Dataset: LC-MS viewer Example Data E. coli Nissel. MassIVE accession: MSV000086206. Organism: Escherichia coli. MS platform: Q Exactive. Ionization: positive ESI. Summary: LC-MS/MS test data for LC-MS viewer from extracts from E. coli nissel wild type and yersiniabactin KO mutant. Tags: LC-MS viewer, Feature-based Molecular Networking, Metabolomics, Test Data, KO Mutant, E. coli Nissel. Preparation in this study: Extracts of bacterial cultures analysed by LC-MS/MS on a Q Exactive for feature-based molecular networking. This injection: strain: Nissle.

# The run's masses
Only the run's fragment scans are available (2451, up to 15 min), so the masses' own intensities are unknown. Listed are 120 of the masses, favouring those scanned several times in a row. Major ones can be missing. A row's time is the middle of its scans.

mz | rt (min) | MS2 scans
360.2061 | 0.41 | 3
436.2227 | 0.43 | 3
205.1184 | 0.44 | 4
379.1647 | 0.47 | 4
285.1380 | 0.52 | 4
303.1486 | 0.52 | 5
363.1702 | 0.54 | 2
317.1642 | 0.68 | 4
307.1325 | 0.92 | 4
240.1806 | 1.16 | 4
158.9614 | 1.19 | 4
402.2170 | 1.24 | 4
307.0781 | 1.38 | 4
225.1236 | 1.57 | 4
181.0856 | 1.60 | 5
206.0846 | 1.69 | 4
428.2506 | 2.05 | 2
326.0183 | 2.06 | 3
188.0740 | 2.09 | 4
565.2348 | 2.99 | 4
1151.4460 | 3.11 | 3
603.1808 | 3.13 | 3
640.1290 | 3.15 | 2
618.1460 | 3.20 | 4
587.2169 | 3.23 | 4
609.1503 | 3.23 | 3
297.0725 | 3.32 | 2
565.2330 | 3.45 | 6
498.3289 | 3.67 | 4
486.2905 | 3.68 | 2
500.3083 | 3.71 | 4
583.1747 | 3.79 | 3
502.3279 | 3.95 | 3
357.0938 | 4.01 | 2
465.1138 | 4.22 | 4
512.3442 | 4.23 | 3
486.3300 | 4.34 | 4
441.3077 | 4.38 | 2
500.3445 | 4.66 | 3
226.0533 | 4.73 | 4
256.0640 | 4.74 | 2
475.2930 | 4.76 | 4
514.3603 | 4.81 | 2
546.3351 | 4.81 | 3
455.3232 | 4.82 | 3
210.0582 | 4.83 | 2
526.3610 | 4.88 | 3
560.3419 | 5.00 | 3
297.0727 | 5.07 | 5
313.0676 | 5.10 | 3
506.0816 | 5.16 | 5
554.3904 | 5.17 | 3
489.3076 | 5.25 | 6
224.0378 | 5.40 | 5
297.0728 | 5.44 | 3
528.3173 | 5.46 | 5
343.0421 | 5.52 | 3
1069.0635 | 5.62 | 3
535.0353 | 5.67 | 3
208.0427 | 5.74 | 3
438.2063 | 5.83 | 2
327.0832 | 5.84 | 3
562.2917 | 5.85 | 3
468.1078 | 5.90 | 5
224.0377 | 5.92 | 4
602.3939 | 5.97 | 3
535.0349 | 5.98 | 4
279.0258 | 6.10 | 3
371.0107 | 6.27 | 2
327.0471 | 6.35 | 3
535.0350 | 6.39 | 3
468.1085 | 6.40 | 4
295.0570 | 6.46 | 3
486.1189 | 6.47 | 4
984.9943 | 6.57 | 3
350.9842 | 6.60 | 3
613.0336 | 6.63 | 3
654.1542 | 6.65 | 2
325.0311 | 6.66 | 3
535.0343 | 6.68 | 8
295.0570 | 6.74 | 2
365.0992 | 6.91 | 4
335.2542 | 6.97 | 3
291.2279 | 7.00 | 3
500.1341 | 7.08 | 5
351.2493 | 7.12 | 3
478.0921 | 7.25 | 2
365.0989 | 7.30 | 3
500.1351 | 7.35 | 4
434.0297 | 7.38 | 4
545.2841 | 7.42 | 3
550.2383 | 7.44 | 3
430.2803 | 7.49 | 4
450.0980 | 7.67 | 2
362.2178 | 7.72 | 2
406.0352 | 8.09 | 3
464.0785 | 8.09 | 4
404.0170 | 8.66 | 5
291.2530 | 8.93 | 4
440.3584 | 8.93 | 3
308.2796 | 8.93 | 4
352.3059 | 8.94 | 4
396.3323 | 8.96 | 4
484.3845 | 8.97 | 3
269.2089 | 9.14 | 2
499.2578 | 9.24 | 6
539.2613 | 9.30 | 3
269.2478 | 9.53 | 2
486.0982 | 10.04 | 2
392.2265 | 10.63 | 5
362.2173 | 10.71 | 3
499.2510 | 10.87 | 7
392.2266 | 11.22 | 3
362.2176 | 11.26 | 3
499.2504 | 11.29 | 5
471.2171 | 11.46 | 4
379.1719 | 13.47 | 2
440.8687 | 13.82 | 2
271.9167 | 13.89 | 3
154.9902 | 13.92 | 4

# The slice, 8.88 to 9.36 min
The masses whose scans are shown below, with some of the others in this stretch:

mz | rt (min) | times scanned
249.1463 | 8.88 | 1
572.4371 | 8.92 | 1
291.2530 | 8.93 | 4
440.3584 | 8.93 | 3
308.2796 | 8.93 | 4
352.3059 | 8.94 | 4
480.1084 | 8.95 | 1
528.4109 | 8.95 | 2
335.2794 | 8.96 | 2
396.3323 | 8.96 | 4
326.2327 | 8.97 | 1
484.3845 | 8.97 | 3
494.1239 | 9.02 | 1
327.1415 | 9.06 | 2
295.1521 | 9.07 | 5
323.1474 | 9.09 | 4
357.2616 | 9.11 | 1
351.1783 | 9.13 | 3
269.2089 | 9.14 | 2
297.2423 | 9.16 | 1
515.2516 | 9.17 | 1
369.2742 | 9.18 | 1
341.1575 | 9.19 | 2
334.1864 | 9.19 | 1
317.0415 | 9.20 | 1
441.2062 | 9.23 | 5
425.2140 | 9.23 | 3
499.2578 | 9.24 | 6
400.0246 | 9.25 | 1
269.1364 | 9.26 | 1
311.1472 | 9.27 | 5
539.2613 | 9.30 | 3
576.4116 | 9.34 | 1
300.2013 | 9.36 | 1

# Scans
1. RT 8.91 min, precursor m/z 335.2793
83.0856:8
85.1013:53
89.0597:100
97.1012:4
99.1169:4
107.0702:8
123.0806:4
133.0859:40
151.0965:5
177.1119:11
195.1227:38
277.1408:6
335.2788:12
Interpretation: Ion C18H39O5+, likely [M+H]+ of C18H38O5; structure open. Class: Organooxygen compounds.
Peaks:
- 335.2788 = C18H39O5+ (precursor)
- 195.1227 = C8H19O5+
- 151.0965 = C6H15O4+
- 107.0702 = C4H11O3+
- 99.1169 = C7H15+
- 85.1013 = C6H13+
- 83.0856 = C6H11+

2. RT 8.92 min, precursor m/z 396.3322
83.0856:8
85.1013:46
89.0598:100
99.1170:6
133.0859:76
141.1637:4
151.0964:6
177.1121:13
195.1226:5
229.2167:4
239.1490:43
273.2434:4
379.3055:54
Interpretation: [M+NH4]+ of C20H42O6; a weak lead is 2-[2-[2-[2-(2-decoxyethoxy)ethoxy]ethoxy]ethoxy]ethanol, CCCCCCCCCCOCCOCCOCCOCCOCCO or something close to it. Class: Organooxygen compounds.
Peaks:
- 379.3055 = C20H43O6+
- 239.1490 = C10H23O6+
- 195.1226 = C8H19O5+
- 177.1121 = C8H17O4+
- 151.0964 = C6H15O4+
- 133.0859 = C6H13O3+
- 99.1170 = C7H15+
- 89.0598 = C4H9O2+
- 85.1013 = C6H13+
- 83.0856 = C6H11+

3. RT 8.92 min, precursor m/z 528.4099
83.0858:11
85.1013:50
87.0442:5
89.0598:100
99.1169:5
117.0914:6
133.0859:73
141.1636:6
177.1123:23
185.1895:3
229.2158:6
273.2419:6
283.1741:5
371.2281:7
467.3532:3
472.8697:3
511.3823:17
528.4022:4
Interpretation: [M+NH4]+ of C26H54O9; a weak lead is CCCCCCCCCCOCCOCCOCCOCCOCCOCCOCCOCCO or something close to it. Class: Organooxygen compounds.
Peaks:
- 511.3823 = C26H55O9+
- 371.2281 = C16H35O9+
- 283.1741 = C12H27O7+
- 273.2419 = C16H33O3+
- 229.2158 = C14H29O2+
- 177.1123 = C8H17O4+
- 141.1636 = C10H21+
- 133.0859 = C6H13O3+
- 117.0914 = C6H13O2+
- 99.1169 = C7H15+
- 89.0598 = C4H9O2+
- 87.0442 = C4H7O2+
- 85.1013 = C6H13+
- 83.0858 = C6H11+

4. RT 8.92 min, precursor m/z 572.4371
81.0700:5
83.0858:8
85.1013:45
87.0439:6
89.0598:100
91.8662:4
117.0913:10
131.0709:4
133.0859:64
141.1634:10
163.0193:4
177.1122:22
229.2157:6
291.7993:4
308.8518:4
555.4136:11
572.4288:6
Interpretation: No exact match. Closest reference: Polidocanol, CCCCCCCCCCCCOCCOCCOCCOCCOCCOCCOCCOCCOCCO ([M+NH4]+ 600.4681), shifted by -28.0313 (-C2H4). (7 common, 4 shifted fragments) That gives C28H58O10 ([M+NH4]+). Treat the relationship as a lead only.
Peaks:
- 229.2157 = C14H29O2+
- 177.1122 = C8H17O4+
- 141.1634 = C10H21+
- 133.0859 = C6H13O3+
- 131.0709 = C6H11O3+
- 117.0913 = C6H13O2+
- 89.0598 = C4H9O2+
- 87.0439 = C4H7O2+
- 85.1013 = C6H13+
- 83.0858 = C6H11+

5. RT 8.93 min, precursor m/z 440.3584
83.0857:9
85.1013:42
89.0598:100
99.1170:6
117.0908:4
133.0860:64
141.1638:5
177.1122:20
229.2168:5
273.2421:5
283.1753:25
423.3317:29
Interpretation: Ion C22H50NO7+, likely [M+NH4]+ of C22H46O7; structure open. Class: Organooxygen compounds.
Peaks:
- 423.3317 = C22H47O7+
- 283.1753 = C12H27O7+
- 229.2168 = C14H29O2+
- 177.1122 = C8H17O4+
- 141.1638 = C10H21+
- 133.0860 = C6H13O3+
- 99.1170 = C7H15+
- 89.0598 = C4H9O2+
- 85.1013 = C6H13+
- 83.0857 = C6H11+
Ranked candidates for C22H46O7 [M+NH4]+:
- CCCCCCCCCCOCCOCCOCCOCCOCCOCCO: 45%
- CC(C)CCCCCCCOCCOCCOCCOCCOCCOCCO: 6%
- none of these: 49%

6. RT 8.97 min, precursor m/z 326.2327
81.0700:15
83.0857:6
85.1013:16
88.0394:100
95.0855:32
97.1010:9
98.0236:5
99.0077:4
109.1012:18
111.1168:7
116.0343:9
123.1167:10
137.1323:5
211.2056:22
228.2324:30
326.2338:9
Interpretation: The ion is C18H32NO4+. Class: Carboxylic acids and derivatives.
Peaks:
- 326.2338 = C18H32NO4+ (precursor)
- 228.2324 = C14H30NO+
- 211.2056 = C14H27O+
- 137.1323 = C10H17+
- 123.1167 = C9H15+
- 116.0343 = C4H6NO3+
- 111.1168 = C8H15+
- 109.1012 = C8H13+
- 98.0236 = C4H4NO2+
- 97.1010 = C7H13+
- 95.0855 = C7H11+
- 88.0394 = C3H6NO2+
- 85.1013 = C6H13+
- 83.0857 = C6H11+
- 81.0700 = C6H9+

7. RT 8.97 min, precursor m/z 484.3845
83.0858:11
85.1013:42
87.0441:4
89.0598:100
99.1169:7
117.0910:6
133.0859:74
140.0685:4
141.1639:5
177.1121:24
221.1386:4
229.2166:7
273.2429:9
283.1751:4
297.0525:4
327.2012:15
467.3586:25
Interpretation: [M+NH4]+ of C24H50O8; a weak lead is CCCCCCCCCCOCCOCCOCCOCCOCCOCCOCCO or something close to it. Class: Organooxygen compounds.
Peaks:
- 467.3586 = C24H51O8+
- 327.2012 = C14H31O8+
- 229.2166 = C14H29O2+
- 221.1386 = C10H21O5+
- 177.1121 = C8H17O4+
- 141.1639 = C10H21+
- 133.0859 = C6H13O3+
- 117.0910 = C6H13O2+
- 99.1169 = C7H15+
- 89.0598 = C4H9O2+
- 85.1013 = C6H13+
- 83.0858 = C6H11+

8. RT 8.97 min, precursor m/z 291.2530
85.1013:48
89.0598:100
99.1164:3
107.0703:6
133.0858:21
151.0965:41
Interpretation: The ion is C16H35O4+. Class: Organooxygen compounds.
Peaks:
- 151.0965 = C6H15O4+
- 107.0703 = C4H11O3+
- 85.1013 = C6H13+

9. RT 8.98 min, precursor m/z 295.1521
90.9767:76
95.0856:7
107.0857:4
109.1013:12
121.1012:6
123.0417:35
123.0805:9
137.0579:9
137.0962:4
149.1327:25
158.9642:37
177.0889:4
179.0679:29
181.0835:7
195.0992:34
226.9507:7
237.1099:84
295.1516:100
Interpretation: Tentative composition C14H24NaO5+.
Peaks:
- 295.1516 = C14H24NaO5+ (precursor)
- 237.1099 = C11H18NaO4+
- 195.0992 = C9H16NaO3+
- 181.0835 = C8H14NaO3+
- 179.0679 = C8H12NaO3+
- 177.0889 = C9H14NaO2+
- 149.1327 = C11H17+
- 137.0962 = C9H13O+
- 137.0579 = C6H10NaO2+
- 123.0805 = C8H11O+
- 123.0417 = C5H8NaO2+
- 121.1012 = C9H13+
- 109.1013 = C8H13+
- 107.0857 = C8H11+
- 95.0856 = C7H11+

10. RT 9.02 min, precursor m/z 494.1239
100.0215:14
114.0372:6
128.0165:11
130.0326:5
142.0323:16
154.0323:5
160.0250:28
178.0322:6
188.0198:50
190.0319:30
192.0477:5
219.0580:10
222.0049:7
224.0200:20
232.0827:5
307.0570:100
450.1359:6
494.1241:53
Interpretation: Ion C22H28N3O4S3+, likely [M+H]+ of C22H27N3O4S3; structure open.
Peaks:
- 494.1241 = C22H28N3O4S3+ (precursor)
- 450.1359 = C21H28N3O2S3+
- 307.0570 = C14H15N2O2S2+
- 232.0827 = C10H18NOS2+
- 224.0200 = C10H10NOS2+
- 222.0049 = C10H8NOS2+
- 219.0580 = C11H11N2OS+
- 192.0477 = C10H10NOS+
- 190.0319 = C10H8NOS+
- 188.0198 = C7H10NOS2+
- 178.0322 = C9H8NOS+
- 160.0250 = C6H10NS2+
- 154.0323 = C7H8NOS+
- 142.0323 = C6H8NOS+
- 130.0326 = C5H8NOS+
- 128.0165 = C5H6NOS+
- 114.0372 = C5H8NS+
- 100.0215 = C4H6NS+
Ranked candidates for C22H27N3O4S3 [M+H]+:
- CC1(C(=O)O)CSC(C(C)(C)C(O)C2CSC(C3CSC(c4ccccc4C=O)=N3)N2)=N1 (in silico): 7%
- CN1C(C(=O)C(C)(C)C2=NC(C)(C(=O)O)CS2)CSC1C1CSC(c2ccccc2O)=N1 (in silico): 3%
- none of these: 90%

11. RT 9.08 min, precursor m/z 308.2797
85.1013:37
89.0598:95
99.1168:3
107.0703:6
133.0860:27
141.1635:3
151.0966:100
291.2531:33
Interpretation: [M+NH4]+ of C16H34O4; a weak lead is 2-[2-(2-decoxyethoxy)ethoxy]ethanol, CCCCCCCCCCOCCOCCOCCO or something close to it. Class: Organooxygen compounds.
Peaks:
- 291.2531 = C16H35O4+
- 151.0966 = C6H15O4+
- 107.0703 = C4H11O3+
- 85.1013 = C6H13+

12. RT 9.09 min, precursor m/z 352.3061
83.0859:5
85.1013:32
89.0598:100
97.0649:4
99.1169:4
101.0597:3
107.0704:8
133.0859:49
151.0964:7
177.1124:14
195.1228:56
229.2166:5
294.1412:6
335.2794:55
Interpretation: Appears at about the same time as scan 1, and the two masses fit one molecule, C18H38O5, as [M+H]+ there and [M+NH4]+ here. So this ion is probably C18H42NO5+.
Peaks:
- 335.2794 = C18H39O5+
- 195.1228 = C8H19O5+
- 151.0964 = C6H15O4+
- 107.0704 = C4H11O3+
- 85.1013 = C6H13+
- 83.0859 = C6H11+
Ranked candidates for C18H38O5 [M+NH4]+:
- 2-[2-[2-(2-decoxyethoxy)ethoxy]ethoxy]ethanol, CCCCCCCCCCOCCOCCOCCOCCO: 37%
- 2-[2-[2-[2-(8-methylnonoxy)ethoxy]ethoxy]ethoxy]ethanol, CC(C)CCCCCCCOCCOCCOCCOCCO: 5%
- none of these: 58%

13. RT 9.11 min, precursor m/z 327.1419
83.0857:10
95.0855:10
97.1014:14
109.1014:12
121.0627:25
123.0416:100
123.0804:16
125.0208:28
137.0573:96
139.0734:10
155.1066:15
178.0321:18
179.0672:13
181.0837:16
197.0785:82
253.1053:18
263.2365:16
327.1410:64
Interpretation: Tentative composition C14H24NaO7+.
Peaks:
- 327.1410 = C14H24NaO7+ (precursor)
- 253.1053 = C11H18NaO5+
- 197.0785 = C8H14NaO4+
- 181.0837 = C8H14NaO3+
- 179.0672 = C8H12NaO3+
- 155.1066 = C9H15O2+
- 139.0734 = C6H12NaO2+
- 137.0573 = C6H10NaO2+
- 125.0208 = C4H6NaO3+
- 123.0804 = C8H11O+
- 123.0416 = C5H8NaO2+
- 121.0627 = C6H10NaO+
- 109.1014 = C8H13+
- 97.1014 = C7H13+
- 95.0855 = C7H11+
- 83.0857 = C6H11+

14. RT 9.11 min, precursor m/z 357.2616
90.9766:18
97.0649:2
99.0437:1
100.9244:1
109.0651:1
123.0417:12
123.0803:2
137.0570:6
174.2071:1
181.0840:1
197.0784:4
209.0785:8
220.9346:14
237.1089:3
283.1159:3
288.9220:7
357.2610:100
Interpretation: The ion is C18H38NaO5+. Another ion of the same compound would help confirm this.

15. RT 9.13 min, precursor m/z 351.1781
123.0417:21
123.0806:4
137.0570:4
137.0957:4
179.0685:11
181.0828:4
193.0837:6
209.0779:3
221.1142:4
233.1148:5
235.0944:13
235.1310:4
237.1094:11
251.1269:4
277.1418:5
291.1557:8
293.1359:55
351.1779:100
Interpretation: Ion C17H28NaO6+, likely [M+Na]+ of C17H28O6; structure open.
Peaks:
- 351.1779 = C17H28NaO6+ (precursor)
- 293.1359 = C14H22NaO5+
- 291.1557 = C15H24NaO4+
- 277.1418 = C14H22NaO4+
- 237.1094 = C11H18NaO4+
- 235.1310 = C12H20NaO3+
- 235.0944 = C11H16NaO4+
- 233.1148 = C12H18NaO3+
- 221.1142 = C11H18NaO3+
- 209.0779 = C9H14NaO4+
- 193.0837 = C9H14NaO3+
- 181.0828 = C8H14NaO3+
- 179.0685 = C8H12NaO3+
- 137.0957 = C9H13O+
- 137.0570 = C6H10NaO2+
- 123.0806 = C8H11O+
- 123.0417 = C5H8NaO2+

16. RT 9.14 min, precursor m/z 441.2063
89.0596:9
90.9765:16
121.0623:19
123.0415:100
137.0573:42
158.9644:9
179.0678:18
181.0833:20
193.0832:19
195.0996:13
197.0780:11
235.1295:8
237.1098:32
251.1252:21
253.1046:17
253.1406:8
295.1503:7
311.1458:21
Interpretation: Reads as magnesium adduct ion (MgC17H34N2O8Na+).

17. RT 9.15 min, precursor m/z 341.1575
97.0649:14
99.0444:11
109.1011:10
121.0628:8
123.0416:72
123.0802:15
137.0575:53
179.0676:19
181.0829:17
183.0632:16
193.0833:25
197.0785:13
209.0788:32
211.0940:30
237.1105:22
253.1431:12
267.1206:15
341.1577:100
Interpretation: Ion C15H26NaO7+, likely [M+Na]+ of C15H26O7; structure open.
Peaks:
- 341.1577 = C15H26NaO7+ (precursor)
- 267.1206 = C12H20NaO5+
- 253.1431 = C14H21O4+
- 237.1105 = C11H18NaO4+
- 211.0940 = C9H16NaO4+
- 209.0788 = C9H14NaO4+
- 197.0785 = C8H14NaO4+
- 193.0833 = C9H14NaO3+
- 183.0632 = C7H12NaO4+
- 181.0829 = C8H14NaO3+
- 179.0676 = C8H12NaO3+
- 137.0575 = C6H10NaO2+
- 123.0802 = C8H11O+
- 123.0416 = C5H8NaO2+
- 121.0628 = C6H10NaO+
- 109.1011 = C8H13+
- 99.0444 = C5H7O2+
- 97.0649 = C6H9O+

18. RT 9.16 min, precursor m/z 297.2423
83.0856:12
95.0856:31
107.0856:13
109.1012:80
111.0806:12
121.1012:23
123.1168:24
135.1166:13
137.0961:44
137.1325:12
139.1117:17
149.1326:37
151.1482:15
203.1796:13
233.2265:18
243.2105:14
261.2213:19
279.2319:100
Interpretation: Ion C18H33O3+, likely [M+H]+ of C18H32O3; structure open.
Peaks:
- 279.2319 = C18H31O2+
- 261.2213 = C18H29O+
- 243.2105 = C18H27+
- 233.2265 = C17H29+
- 203.1796 = C15H23+
- 151.1482 = C11H19+
- 149.1326 = C11H17+
- 139.1117 = C9H15O+
- 137.1325 = C10H17+
- 137.0961 = C9H13O+
- 135.1166 = C10H15+
- 123.1168 = C9H15+
- 121.1012 = C9H13+
- 111.0806 = C7H11O+
- 109.1012 = C8H13+
- 107.0856 = C8H11+
- 95.0856 = C7H11+
- 83.0856 = C6H11+

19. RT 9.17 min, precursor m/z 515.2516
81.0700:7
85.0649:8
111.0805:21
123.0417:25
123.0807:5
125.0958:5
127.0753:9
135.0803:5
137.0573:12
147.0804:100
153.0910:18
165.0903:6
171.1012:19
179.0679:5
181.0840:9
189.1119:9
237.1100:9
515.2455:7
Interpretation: Small ions: 85.0649 C5H9O+, 81.0700 C6H9+. No confident formula. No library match.

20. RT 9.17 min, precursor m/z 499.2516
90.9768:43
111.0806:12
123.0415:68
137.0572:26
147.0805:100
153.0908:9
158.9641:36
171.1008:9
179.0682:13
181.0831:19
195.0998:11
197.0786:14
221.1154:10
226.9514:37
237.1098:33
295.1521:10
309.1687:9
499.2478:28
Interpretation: Small ions: 111.0806 C7H11O+. No confident formula. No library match.

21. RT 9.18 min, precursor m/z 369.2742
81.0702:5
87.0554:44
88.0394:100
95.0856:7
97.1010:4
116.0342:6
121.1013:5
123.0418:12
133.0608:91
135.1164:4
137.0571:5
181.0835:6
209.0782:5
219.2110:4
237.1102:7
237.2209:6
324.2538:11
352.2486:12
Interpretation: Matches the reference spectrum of FA 16:1 amide of asparagine: C20H36N2O4, ion [M+H]+. Compound class: N-acyl amide.
Peaks:
- 352.2486 = C20H34NO4+
- 324.2538 = C19H34NO3+
- 237.2209 = C16H29O+
- 219.2110 = C16H27+
- 135.1164 = C10H15+
- 133.0608 = C4H9N2O3+
- 121.1013 = C9H13+
- 116.0342 = C4H6NO3+
- 97.1010 = C7H13+
- 95.0856 = C7H11+
- 88.0394 = C3H6NO2+
- 87.0554 = C3H7N2O+
- 81.0702 = C6H9+

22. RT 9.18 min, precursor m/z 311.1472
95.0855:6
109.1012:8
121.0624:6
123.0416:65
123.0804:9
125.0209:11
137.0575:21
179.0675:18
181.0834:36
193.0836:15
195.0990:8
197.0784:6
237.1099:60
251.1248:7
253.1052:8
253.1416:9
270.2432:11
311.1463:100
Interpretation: Ion C14H24NaO6+, likely [M+Na]+ of C14H24O6; structure open.
Peaks:
- 311.1463 = C14H24NaO6+ (precursor)
- 253.1416 = C12H22NaO4+
- 253.1052 = C11H18NaO5+
- 251.1248 = C12H20NaO4+
- 237.1099 = C11H18NaO4+
- 197.0784 = C8H14NaO4+
- 195.0990 = C9H16NaO3+
- 193.0836 = C9H14NaO3+
- 181.0834 = C8H14NaO3+
- 179.0675 = C8H12NaO3+
- 137.0575 = C6H10NaO2+
- 125.0209 = C4H6NaO3+
- 123.0804 = C8H11O+
- 123.0416 = C5H8NaO2+
- 121.0624 = C6H10NaO+
- 109.1012 = C8H13+
- 95.0855 = C7H11+

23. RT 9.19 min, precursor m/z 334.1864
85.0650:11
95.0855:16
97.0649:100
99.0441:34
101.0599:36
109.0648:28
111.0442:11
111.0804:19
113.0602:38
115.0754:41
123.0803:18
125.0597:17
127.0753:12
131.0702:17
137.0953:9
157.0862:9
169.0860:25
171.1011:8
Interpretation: Ion C15H28NO7+, likely [M+NH4]+ of C15H24O7; structure open.
Peaks:
- 171.1011 = C9H15O3+
- 169.0860 = C9H13O3+
- 157.0862 = C8H13O3+
- 137.0953 = C9H13O+
- 131.0702 = C6H11O3+
- 127.0753 = C7H11O2+
- 125.0597 = C7H9O2+
- 123.0803 = C8H11O+
- 115.0754 = C6H11O2+
- 113.0602 = C6H9O2+
- 111.0804 = C7H11O+
- 111.0442 = C6H7O2+
- 109.0648 = C7H9O+
- 101.0599 = C5H9O2+
- 99.0441 = C5H7O2+
- 97.0649 = C6H9O+
- 95.0855 = C7H11+
- 85.0650 = C5H9O+

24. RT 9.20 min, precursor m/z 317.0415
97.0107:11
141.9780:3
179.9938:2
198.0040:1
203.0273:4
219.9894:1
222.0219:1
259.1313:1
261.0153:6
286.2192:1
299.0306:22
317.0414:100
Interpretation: Ion C15H13N2O2S2+, likely [M+H]+ of C15H12N2O2S2; structure open.
Peaks:
- 317.0414 = C15H13N2O2S2+ (precursor)
- 299.0306 = C15H11N2OS2+
- 261.0153 = C12H9N2OS2+
- 203.0273 = C10H7N2OS+
- 198.0040 = C8H8NOS2+
- 179.9938 = C8H6NS2+
- 141.9780 = C5H4NS2+
- 97.0107 = C5H5S+

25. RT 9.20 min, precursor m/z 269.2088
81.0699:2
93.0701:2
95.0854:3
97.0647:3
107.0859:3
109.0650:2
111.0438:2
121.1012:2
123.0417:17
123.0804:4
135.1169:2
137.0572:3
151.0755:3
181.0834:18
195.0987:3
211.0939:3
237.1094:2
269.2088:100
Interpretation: No confident formula. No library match.

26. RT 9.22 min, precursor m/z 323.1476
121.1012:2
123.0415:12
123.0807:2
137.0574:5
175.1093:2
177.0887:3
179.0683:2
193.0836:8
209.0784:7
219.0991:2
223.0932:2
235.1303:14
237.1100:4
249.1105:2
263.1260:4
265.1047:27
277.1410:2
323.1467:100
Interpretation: Ion C15H24NaO6+, likely [M+Na]+ of C15H24O6; structure open.
Peaks:
- 323.1467 = C15H24NaO6+ (precursor)
- 277.1410 = C14H22NaO4+
- 265.1047 = C12H18NaO5+
- 263.1260 = C13H20NaO4+
- 249.1105 = C12H18NaO4+
- 237.1100 = C11H18NaO4+
- 235.1303 = C12H20NaO3+
- 223.0932 = C10H16NaO4+
- 219.0991 = C11H16NaO3+
- 209.0784 = C9H14NaO4+
- 193.0836 = C9H14NaO3+
- 179.0683 = C8H12NaO3+
- 177.0887 = C9H14NaO2+
- 175.1093 = C10H16NaO+
- 137.0574 = C6H10NaO2+
- 123.0807 = C8H11O+
- 123.0415 = C5H8NaO2+
- 121.1012 = C9H13+

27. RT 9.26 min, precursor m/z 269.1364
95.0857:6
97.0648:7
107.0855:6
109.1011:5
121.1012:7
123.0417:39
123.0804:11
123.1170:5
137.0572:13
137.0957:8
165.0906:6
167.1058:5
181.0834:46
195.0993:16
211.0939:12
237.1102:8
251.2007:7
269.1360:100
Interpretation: Ion C12H22NaO5+, likely [M+Na]+ of C12H22O5; structure open.
Peaks:
- 269.1360 = C12H22NaO5+ (precursor)
- 237.1102 = C11H18NaO4+
- 211.0939 = C9H16NaO4+
- 195.0993 = C9H16NaO3+
- 181.0834 = C8H14NaO3+
- 167.1058 = C10H15O2+
- 165.0906 = C10H13O2+
- 137.0957 = C9H13O+
- 137.0572 = C6H10NaO2+
- 123.1170 = C9H15+
- 123.0804 = C8H11O+
- 123.0417 = C5H8NaO2+
- 121.1012 = C9H13+
- 109.1011 = C8H13+
- 107.0855 = C8H11+
- 97.0648 = C6H9O+
- 95.0857 = C7H11+

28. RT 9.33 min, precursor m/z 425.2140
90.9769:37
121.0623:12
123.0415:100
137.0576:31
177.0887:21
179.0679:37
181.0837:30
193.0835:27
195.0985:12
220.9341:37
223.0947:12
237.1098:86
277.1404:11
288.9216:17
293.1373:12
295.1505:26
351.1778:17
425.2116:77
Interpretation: Tentative formulas, best first: C20H34NaO8+, score 0.19. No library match.

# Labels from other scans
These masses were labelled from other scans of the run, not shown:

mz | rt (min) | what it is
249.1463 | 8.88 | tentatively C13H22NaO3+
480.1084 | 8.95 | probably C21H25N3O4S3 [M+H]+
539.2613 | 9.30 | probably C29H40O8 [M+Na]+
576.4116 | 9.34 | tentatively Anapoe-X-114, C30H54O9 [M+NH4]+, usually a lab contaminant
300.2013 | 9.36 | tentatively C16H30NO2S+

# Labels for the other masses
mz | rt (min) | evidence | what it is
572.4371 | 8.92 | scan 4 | probably C28H58O10 [M+NH4]+, in a PEG-type series, so probably a contaminant
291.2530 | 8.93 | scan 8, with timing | probably [M+H]+ of the molecule that gives 308.2796 (tentatively 2-[2-(2-decoxyethoxy)ethoxy]ethanol or an isomer), usually a lab contaminant
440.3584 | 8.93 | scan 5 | probably C22H46O7 [M+NH4]+, in a PEG-type series, so probably a contaminant
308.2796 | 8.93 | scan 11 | tentatively 2-[2-(2-decoxyethoxy)ethoxy]ethanol or an isomer, C16H34O4 [M+NH4]+, usually a lab contaminant
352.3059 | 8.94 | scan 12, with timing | probably [M+NH4]+ of the molecule that gives 335.2794 (C18H38O5)
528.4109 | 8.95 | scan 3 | tentatively CCCCCCCCCCOCCOCCOCCOCCOCCOCCOCCOCCO or an isomer, C26H54O9 [M+NH4]+, usually a lab contaminant
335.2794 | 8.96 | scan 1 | probably C18H38O5 [M+H]+
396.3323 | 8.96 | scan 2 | tentatively 2-[2-[2-[2-(2-decoxyethoxy)ethoxy]ethoxy]ethoxy]ethanol or an isomer, C20H42O6 [M+NH4]+, usually a lab contaminant
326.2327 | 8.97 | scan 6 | C18H32NO4+
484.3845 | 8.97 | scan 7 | tentatively CCCCCCCCCCOCCOCCOCCOCCOCCOCCOCCO or an isomer, C24H50O8 [M+NH4]+, usually a lab contaminant
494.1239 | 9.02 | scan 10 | probably C22H27N3O4S3 [M+H]+
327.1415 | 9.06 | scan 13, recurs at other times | tentatively C14H24NaO7+ (perhaps background, or a peak's tail)
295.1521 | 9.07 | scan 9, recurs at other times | tentatively C14H24NaO5+ (perhaps background, or a peak's tail)
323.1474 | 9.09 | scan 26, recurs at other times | probably C15H24O6 [M+Na]+ (perhaps background, or a peak's tail)
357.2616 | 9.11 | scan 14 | probably C18H38NaO5+
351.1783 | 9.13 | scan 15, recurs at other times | probably C17H28O6 [M+Na]+ (perhaps background, or a peak's tail)
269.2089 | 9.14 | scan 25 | not assigned
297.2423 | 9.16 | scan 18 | probably C18H32O3 [M+H]+
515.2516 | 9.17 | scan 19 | not assigned
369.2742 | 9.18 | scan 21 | putatively FA 16:1 amide of asparagine, C20H36N2O4 [M+H]+
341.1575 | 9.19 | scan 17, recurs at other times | probably C15H26O7 [M+Na]+ (perhaps background, or a peak's tail)
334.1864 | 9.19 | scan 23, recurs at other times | probably C15H24O7 [M+NH4]+ (perhaps background, or a peak's tail)
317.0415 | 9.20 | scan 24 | probably C15H12N2O2S2 [M+H]+
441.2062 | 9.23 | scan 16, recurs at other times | probably a magnesium adduct ion (perhaps background, or a peak's tail)
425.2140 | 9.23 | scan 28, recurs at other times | not assigned (perhaps background, or a peak's tail)
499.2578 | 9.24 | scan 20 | not assigned
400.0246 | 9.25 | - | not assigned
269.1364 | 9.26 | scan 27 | probably C12H22O5 [M+Na]+
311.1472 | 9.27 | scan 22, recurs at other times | probably C14H24O6 [M+Na]+ (perhaps background, or a peak's tail)

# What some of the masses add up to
- At 8.93 min, 2 masses probably come from one molecule, tentatively 2-[2-(2-decoxyethoxy)ethoxy]ethanol or an isomer (C16H34O4), usually a lab contaminant: 308.2796 [M+NH4]+ and 291.2530 [M+H]+.
- At 8.96 min, 2 masses probably come from one molecule, C18H38O5: 335.2794 [M+H]+ and 352.3059 [M+NH4]+.